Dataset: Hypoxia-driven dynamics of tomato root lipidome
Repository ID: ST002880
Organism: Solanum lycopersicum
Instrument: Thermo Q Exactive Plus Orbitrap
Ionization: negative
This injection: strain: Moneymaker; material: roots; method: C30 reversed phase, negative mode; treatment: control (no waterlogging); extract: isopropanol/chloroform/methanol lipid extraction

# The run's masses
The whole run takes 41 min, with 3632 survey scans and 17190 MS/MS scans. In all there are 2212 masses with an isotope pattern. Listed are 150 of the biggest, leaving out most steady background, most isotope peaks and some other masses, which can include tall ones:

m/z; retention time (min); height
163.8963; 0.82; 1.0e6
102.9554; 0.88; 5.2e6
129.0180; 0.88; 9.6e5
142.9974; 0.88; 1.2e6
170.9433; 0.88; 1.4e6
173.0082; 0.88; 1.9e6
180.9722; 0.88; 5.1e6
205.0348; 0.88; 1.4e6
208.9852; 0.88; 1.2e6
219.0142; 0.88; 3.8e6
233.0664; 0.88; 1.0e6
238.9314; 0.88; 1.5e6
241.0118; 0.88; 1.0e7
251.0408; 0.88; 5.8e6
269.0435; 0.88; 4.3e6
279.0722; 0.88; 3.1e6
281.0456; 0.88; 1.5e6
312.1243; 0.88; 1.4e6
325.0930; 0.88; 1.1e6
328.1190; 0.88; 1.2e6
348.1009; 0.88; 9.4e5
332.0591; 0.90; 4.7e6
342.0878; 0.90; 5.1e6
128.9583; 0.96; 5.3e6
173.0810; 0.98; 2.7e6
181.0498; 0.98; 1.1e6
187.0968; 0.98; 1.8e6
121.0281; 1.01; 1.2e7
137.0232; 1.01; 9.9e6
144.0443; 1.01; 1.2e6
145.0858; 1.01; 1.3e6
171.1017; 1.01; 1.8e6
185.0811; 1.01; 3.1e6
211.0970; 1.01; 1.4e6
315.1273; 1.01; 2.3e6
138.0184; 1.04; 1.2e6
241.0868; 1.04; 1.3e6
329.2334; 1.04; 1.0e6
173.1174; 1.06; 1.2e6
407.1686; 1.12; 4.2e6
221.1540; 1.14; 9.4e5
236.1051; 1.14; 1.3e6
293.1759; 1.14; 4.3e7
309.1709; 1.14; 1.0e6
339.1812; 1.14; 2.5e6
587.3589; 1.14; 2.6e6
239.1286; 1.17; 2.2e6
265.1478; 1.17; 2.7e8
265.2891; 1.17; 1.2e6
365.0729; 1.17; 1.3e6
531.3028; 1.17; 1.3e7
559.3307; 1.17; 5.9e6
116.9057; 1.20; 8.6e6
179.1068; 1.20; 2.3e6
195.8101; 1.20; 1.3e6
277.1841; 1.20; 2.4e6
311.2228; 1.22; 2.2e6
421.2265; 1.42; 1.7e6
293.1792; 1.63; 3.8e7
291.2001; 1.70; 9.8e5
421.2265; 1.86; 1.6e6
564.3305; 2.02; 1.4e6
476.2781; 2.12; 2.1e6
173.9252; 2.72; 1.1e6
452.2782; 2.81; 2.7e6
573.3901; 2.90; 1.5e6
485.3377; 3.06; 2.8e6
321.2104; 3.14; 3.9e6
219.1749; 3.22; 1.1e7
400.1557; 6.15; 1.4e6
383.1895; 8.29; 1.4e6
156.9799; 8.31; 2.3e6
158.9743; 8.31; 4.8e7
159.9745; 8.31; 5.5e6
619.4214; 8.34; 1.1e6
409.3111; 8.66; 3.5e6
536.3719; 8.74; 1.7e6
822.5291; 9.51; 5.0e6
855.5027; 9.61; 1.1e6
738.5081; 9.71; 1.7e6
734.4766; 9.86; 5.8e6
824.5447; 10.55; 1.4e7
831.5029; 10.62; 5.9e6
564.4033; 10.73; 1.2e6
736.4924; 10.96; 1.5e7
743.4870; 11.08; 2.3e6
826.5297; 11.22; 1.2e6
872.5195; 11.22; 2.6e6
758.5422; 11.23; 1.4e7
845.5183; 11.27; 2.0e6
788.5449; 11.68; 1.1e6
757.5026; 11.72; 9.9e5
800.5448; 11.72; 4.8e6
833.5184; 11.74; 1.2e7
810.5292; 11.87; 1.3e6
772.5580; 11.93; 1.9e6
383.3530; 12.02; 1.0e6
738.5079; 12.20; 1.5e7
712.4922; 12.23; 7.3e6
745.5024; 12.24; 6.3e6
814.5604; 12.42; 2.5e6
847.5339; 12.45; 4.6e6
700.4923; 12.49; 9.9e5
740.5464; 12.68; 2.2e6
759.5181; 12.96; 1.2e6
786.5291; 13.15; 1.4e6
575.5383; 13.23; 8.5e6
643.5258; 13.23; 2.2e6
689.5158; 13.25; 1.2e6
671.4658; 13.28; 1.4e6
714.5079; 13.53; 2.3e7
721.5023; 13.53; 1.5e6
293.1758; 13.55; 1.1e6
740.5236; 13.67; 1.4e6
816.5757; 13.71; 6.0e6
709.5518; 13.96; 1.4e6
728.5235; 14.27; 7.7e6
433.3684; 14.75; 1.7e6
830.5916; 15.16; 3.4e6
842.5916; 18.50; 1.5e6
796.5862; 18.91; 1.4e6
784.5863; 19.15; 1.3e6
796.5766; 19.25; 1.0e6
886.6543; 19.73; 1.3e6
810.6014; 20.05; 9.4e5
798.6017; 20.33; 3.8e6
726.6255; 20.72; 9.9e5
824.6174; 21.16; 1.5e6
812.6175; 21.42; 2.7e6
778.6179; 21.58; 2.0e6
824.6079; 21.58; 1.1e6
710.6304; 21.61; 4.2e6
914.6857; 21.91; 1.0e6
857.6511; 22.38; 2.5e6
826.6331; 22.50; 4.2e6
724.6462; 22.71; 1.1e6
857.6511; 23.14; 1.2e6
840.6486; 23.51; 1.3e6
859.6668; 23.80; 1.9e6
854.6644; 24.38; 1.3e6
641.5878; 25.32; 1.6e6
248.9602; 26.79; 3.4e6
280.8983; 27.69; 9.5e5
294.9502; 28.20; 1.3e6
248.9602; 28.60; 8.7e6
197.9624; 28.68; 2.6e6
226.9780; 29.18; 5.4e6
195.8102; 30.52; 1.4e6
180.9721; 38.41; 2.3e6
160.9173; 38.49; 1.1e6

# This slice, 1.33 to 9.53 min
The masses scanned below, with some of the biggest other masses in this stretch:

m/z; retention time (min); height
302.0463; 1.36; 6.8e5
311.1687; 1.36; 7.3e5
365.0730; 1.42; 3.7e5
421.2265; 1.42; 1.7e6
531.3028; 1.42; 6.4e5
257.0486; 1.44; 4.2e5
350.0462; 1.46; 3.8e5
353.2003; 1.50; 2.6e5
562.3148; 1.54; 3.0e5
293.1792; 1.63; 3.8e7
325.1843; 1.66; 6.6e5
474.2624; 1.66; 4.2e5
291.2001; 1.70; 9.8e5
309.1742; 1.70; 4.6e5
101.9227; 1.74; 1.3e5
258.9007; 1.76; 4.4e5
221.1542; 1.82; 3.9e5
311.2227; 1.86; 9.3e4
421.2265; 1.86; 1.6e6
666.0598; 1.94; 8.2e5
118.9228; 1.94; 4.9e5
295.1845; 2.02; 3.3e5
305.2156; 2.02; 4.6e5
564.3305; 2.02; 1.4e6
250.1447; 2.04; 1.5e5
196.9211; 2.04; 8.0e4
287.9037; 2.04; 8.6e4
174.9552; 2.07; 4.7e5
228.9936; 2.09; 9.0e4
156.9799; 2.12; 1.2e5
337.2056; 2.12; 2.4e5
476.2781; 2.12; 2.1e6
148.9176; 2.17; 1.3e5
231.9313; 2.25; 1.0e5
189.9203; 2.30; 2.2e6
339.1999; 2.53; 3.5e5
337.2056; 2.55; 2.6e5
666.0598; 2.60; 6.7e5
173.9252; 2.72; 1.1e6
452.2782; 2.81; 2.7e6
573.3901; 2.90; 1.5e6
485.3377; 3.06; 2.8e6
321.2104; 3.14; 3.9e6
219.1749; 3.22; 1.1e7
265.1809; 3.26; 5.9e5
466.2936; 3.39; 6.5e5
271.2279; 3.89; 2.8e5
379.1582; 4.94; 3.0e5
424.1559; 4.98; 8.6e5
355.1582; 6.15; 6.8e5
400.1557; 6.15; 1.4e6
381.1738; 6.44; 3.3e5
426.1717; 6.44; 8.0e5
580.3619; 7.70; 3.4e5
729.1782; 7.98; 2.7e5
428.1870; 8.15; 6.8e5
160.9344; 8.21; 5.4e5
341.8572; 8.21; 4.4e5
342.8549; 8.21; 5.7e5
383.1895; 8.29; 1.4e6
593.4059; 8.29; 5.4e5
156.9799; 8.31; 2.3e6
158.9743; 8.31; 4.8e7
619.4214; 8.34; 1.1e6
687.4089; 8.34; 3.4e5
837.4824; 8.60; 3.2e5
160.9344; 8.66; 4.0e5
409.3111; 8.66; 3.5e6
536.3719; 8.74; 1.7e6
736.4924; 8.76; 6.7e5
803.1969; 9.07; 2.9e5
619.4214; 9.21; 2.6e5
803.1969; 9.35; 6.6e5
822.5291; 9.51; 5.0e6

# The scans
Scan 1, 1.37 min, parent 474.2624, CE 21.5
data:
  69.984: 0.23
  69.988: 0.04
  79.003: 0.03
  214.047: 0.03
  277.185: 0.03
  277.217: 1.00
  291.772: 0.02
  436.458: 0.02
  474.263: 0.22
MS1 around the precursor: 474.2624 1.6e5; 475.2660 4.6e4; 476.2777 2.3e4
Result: [M-H]- of LPE 18:3, C23H42NO7P (rule-based lipid annotation).
Peak formulas, by exact mass: 474.263: precursor; 277.217: C18H29O2-

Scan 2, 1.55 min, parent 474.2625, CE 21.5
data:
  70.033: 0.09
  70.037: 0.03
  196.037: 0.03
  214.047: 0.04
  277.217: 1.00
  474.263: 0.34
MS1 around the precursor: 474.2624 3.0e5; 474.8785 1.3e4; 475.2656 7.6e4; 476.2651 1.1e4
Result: Lipid: LPE 18:3 (C23H42NO7P, [M-H]-).
Peak formulas, by exact mass: 474.263: precursor; 277.217: C18H29O2-

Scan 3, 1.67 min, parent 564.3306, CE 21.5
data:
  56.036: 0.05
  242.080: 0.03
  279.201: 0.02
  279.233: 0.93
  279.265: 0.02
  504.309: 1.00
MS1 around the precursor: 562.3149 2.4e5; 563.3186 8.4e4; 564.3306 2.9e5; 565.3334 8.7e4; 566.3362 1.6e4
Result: Fragments are those of a lysophosphatidylcholine. Mass fits LPC 18:2, C26H50NO7P, as [M+HCOO]-.
Peak formulas, by exact mass: 504.309: C25H47NO7P- (loss of C2H4O2); 279.233: C18H31O2-

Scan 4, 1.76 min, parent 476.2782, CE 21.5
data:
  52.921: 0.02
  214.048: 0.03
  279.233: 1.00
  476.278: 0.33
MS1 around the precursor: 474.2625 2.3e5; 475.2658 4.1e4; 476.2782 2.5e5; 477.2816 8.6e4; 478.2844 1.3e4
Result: Ion C23H43NO7P-, likely [M-H]- of C23H44NO7P; structure open.
Peak formulas, by exact mass: 476.278: precursor; 279.233: C18H31O2-

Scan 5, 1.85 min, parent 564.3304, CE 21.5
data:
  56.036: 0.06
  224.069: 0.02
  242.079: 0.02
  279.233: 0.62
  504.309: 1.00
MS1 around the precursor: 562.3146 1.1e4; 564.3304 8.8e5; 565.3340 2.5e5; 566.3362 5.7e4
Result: [M+HCOO]- of LPC 18:2, C26H50NO7P (rule-based lipid annotation).
Peak formulas, by exact mass: 504.309: C25H47NO7P- (loss of C2H4O2); 279.233: C18H31O2-

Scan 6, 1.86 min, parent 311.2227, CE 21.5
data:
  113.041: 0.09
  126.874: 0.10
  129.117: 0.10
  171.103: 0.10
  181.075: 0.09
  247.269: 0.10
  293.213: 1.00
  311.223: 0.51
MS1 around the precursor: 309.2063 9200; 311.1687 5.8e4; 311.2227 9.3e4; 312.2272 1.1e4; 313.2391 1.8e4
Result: Ion C18H31O4-, likely [M-H]- of C18H32O4; structure open.
Peak formulas, by exact mass: 311.223: precursor; 293.213: C18H29O3- (loss of H2O); 171.103: C9H15O3-

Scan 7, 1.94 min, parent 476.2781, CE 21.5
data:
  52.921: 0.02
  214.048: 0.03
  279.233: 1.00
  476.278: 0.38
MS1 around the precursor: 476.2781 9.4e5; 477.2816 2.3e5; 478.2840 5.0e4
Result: LPE 18:2, C23H44NO7P, [M-H]-; lysophosphatidylethanolamine by its class-specific fragments.
Peak formulas, by exact mass: 476.278: precursor; 279.233: C18H31O2-

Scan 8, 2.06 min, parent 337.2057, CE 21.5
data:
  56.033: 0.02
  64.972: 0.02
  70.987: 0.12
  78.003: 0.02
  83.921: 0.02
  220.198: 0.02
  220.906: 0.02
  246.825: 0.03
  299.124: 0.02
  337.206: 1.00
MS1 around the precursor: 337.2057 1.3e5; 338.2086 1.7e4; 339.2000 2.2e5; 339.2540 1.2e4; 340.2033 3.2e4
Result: Ion formula probably C16H33O5S-. Another ion of the same compound would help confirm this.

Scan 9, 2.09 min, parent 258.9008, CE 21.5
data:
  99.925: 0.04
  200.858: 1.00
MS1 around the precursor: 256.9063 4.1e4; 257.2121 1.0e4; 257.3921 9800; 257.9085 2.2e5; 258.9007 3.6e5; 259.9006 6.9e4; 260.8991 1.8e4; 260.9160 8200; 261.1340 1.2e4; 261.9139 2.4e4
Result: Likely inorganic or metal-containing ion. A better scan would help confirm this.

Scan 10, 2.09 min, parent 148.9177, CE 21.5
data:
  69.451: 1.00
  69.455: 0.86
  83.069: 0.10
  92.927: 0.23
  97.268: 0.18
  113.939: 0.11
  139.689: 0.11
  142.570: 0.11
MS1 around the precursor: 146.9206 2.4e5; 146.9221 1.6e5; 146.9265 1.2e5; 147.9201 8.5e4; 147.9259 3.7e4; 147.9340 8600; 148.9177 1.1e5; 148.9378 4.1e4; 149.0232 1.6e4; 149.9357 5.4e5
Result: Likely inorganic or metal-containing ion. A better scan would help confirm this.

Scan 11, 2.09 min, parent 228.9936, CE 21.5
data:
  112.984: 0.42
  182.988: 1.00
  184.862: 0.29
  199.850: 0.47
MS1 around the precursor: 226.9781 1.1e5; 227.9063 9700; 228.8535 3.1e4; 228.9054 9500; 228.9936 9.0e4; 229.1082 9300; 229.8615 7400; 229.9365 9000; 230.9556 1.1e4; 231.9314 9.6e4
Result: Likely inorganic or metal-containing ion.

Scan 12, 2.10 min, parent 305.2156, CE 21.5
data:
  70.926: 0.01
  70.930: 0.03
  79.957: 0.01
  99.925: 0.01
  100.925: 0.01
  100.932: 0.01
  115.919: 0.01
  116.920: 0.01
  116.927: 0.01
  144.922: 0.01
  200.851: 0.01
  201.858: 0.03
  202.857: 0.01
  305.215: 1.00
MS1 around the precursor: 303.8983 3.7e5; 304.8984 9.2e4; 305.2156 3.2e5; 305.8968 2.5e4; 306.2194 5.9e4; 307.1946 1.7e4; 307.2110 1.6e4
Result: The ion is C16H33O3S-. A better scan would help confirm this.

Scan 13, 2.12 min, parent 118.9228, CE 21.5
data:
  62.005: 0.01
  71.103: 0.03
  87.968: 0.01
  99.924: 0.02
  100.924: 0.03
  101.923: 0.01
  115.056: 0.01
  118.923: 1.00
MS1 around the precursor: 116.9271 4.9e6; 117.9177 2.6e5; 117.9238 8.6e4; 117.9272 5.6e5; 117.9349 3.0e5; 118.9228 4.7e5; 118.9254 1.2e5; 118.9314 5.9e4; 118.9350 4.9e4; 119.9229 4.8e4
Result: Likely inorganic or metal-containing ion.

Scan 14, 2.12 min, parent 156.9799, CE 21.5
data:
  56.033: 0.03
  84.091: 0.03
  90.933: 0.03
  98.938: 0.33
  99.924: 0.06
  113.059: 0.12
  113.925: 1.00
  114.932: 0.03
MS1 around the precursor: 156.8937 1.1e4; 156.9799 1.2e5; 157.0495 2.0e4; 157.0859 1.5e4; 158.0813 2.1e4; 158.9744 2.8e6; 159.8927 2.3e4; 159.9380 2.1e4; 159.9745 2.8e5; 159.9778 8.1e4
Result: Likely inorganic or metal-containing ion.

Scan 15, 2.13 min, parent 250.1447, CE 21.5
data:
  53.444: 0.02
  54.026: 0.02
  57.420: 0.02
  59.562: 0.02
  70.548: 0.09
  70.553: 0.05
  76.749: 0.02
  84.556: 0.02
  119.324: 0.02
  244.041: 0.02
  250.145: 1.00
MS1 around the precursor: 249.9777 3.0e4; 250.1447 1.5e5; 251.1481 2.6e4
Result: Likely inorganic or metal-containing ion. A better scan would help confirm this.

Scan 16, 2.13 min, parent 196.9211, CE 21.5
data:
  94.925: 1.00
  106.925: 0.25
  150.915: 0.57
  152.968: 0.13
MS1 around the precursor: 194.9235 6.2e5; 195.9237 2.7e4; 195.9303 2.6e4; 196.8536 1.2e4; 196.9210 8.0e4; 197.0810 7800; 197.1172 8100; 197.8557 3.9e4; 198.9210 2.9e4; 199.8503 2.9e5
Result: Likely inorganic or metal-containing ion. A better scan would help confirm this.

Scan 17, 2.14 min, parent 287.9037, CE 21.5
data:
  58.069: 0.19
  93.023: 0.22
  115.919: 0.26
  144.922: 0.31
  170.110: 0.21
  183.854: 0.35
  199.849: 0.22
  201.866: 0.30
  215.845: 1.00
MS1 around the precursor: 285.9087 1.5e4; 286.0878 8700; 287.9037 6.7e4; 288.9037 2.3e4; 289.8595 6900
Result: Likely inorganic or metal-containing ion.

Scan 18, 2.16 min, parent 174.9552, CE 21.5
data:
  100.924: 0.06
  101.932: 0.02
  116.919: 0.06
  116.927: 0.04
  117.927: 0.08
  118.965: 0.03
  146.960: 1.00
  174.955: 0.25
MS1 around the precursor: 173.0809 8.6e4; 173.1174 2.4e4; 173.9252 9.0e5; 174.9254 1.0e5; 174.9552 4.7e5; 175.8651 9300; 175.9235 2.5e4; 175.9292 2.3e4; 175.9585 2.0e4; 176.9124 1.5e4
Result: Likely inorganic or metal-containing ion.

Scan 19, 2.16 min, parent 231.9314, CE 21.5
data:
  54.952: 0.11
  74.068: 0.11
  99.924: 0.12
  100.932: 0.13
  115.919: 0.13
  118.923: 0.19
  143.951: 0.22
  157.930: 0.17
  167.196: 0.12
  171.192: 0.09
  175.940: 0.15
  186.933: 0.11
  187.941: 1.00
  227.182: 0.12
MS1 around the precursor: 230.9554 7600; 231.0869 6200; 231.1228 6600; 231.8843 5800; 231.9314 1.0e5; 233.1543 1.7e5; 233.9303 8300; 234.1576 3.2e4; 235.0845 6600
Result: Likely inorganic or metal-containing ion.

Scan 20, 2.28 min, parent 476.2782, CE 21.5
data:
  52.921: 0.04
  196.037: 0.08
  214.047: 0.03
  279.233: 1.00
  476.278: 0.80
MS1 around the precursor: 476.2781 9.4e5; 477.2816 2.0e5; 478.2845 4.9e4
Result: Ion C23H43NO7P-, likely [M-H]- of C23H44NO7P; structure open. Likely class: Glycerophospholipids.
Peak formulas, by exact mass: 476.278: precursor; 279.233: C18H31O2-; 196.037: C5H11NO5P-

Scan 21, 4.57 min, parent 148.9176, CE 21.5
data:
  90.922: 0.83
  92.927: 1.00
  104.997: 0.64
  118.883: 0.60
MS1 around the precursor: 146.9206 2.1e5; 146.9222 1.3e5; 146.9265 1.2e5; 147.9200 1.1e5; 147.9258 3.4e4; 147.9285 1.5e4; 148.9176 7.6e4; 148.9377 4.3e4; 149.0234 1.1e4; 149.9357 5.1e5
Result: Likely inorganic or metal-containing ion.

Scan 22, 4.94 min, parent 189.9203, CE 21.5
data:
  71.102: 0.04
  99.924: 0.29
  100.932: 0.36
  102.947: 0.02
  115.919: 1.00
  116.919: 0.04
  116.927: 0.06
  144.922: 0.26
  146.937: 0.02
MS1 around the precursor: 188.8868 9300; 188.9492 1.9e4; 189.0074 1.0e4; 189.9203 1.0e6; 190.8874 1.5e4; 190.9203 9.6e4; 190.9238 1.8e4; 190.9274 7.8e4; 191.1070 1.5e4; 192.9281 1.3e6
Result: Likely inorganic or metal-containing ion.

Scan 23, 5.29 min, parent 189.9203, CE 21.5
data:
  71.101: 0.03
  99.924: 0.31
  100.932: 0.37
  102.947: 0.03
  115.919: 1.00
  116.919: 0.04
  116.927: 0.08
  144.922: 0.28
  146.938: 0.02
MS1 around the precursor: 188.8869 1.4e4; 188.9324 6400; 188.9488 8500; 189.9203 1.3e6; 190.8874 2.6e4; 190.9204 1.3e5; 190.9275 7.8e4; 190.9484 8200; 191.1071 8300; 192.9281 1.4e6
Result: Likely inorganic or metal-containing ion.

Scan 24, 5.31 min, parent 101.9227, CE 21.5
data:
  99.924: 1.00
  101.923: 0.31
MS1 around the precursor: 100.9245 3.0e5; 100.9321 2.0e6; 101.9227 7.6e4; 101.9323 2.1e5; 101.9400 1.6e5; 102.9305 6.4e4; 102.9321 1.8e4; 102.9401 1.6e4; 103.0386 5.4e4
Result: Likely inorganic or metal-containing ion. A better scan would help confirm this. The spectrum may be mixed.

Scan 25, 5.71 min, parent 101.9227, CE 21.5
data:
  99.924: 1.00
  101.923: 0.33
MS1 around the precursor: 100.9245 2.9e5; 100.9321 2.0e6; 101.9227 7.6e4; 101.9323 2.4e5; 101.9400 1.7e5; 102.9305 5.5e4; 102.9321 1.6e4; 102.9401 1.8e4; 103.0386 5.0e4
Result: Likely inorganic or metal-containing ion. The spectrum may be mixed.

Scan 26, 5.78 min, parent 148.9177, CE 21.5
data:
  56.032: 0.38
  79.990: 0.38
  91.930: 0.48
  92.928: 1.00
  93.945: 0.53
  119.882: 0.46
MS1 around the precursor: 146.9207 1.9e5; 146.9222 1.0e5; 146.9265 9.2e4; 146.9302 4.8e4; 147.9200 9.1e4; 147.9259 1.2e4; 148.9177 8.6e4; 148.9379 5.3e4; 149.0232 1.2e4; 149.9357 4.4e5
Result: Likely inorganic or metal-containing ion. A better scan would help confirm this.

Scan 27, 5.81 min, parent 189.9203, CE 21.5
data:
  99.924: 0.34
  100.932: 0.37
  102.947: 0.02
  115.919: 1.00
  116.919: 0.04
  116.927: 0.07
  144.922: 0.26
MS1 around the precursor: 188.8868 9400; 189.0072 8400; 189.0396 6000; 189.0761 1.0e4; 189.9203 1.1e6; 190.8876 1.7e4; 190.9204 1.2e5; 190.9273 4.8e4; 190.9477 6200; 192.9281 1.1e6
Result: Likely inorganic or metal-containing ion.

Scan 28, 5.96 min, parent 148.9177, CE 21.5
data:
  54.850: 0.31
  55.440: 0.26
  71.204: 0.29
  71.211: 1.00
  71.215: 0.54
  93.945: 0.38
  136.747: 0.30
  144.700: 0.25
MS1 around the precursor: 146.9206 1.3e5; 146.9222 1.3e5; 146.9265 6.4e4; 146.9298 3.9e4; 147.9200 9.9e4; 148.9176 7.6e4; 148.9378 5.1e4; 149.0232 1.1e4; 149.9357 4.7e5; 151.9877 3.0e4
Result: Likely inorganic or metal-containing ion. A better scan would help confirm this.

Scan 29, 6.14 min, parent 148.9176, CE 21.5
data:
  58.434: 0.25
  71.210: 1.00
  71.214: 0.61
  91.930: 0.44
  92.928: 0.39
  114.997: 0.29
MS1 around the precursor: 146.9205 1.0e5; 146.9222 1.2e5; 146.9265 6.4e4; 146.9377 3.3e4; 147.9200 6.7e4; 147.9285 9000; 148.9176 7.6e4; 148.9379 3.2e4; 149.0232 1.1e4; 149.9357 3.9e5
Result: Likely inorganic or metal-containing ion. A better scan would help confirm this.

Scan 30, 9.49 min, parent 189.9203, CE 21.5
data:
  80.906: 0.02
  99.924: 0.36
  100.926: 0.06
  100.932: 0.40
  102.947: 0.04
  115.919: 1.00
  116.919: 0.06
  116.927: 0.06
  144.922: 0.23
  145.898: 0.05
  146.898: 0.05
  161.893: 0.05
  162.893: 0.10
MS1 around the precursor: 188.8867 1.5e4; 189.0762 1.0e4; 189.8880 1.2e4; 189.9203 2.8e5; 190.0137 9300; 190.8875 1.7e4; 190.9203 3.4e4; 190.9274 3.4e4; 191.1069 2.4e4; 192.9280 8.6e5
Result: Likely inorganic or metal-containing ion.

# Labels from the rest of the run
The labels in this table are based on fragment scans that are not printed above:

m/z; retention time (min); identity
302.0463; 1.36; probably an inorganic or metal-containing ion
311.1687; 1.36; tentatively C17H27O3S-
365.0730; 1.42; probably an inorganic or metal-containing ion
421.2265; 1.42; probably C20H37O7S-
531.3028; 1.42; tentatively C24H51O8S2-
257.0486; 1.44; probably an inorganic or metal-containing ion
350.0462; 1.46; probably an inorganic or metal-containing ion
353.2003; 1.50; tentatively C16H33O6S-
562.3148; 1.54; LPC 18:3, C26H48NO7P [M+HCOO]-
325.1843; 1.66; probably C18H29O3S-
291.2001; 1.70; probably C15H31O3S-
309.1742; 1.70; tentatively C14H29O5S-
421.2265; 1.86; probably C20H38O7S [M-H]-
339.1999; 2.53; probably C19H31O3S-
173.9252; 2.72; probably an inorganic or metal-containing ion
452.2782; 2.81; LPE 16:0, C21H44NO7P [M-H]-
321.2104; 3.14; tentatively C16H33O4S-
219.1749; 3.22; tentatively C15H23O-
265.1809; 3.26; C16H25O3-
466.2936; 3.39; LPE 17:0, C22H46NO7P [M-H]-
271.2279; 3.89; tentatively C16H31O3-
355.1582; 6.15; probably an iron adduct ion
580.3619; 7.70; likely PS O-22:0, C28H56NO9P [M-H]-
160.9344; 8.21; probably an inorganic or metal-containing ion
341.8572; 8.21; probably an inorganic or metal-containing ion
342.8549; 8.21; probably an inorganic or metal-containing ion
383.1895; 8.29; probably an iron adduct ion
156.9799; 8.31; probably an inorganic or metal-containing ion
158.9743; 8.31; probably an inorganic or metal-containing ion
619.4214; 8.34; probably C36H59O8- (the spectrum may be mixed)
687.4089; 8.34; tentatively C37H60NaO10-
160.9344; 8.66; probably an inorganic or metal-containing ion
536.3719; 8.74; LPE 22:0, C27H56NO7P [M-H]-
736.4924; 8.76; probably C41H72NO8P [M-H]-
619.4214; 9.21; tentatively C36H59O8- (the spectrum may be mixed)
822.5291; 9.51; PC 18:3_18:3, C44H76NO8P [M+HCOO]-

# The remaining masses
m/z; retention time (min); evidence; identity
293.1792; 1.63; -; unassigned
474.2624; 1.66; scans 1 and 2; LPE 18:3, C23H42NO7P [M-H]-
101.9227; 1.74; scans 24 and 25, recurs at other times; probably an inorganic or metal-containing ion (perhaps background, or a peak's tail)
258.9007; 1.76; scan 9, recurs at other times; probably an inorganic or metal-containing ion (perhaps background, or a peak's tail)
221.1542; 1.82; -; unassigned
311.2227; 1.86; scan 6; probably C18H32O4 [M-H]-
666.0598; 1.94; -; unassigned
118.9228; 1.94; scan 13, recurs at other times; probably an inorganic or metal-containing ion (perhaps background, or a peak's tail)
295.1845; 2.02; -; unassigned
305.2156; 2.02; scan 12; probably C16H33O3S-
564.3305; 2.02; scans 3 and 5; LPC 18:2, C26H50NO7P [M+HCOO]-
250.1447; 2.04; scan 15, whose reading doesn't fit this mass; unassigned
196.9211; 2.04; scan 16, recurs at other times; probably an inorganic or metal-containing ion (perhaps background, or a peak's tail)
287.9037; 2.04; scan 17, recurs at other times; probably an inorganic or metal-containing ion (perhaps background, or a peak's tail)
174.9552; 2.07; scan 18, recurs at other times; probably an inorganic or metal-containing ion (perhaps background, or a peak's tail)
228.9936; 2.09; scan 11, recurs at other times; probably an inorganic or metal-containing ion (perhaps background, or a peak's tail)
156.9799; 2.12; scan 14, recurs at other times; probably an inorganic or metal-containing ion (perhaps background, or a peak's tail)
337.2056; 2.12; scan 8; tentatively C16H33O5S-
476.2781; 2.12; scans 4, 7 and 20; LPE 18:2, C23H44NO7P [M-H]-
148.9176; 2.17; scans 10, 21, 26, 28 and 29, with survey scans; probably an isotope peak of 146.9206
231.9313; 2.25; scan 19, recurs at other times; probably an inorganic or metal-containing ion (perhaps background, or a peak's tail)
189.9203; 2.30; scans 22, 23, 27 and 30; probably an inorganic or metal-containing ion
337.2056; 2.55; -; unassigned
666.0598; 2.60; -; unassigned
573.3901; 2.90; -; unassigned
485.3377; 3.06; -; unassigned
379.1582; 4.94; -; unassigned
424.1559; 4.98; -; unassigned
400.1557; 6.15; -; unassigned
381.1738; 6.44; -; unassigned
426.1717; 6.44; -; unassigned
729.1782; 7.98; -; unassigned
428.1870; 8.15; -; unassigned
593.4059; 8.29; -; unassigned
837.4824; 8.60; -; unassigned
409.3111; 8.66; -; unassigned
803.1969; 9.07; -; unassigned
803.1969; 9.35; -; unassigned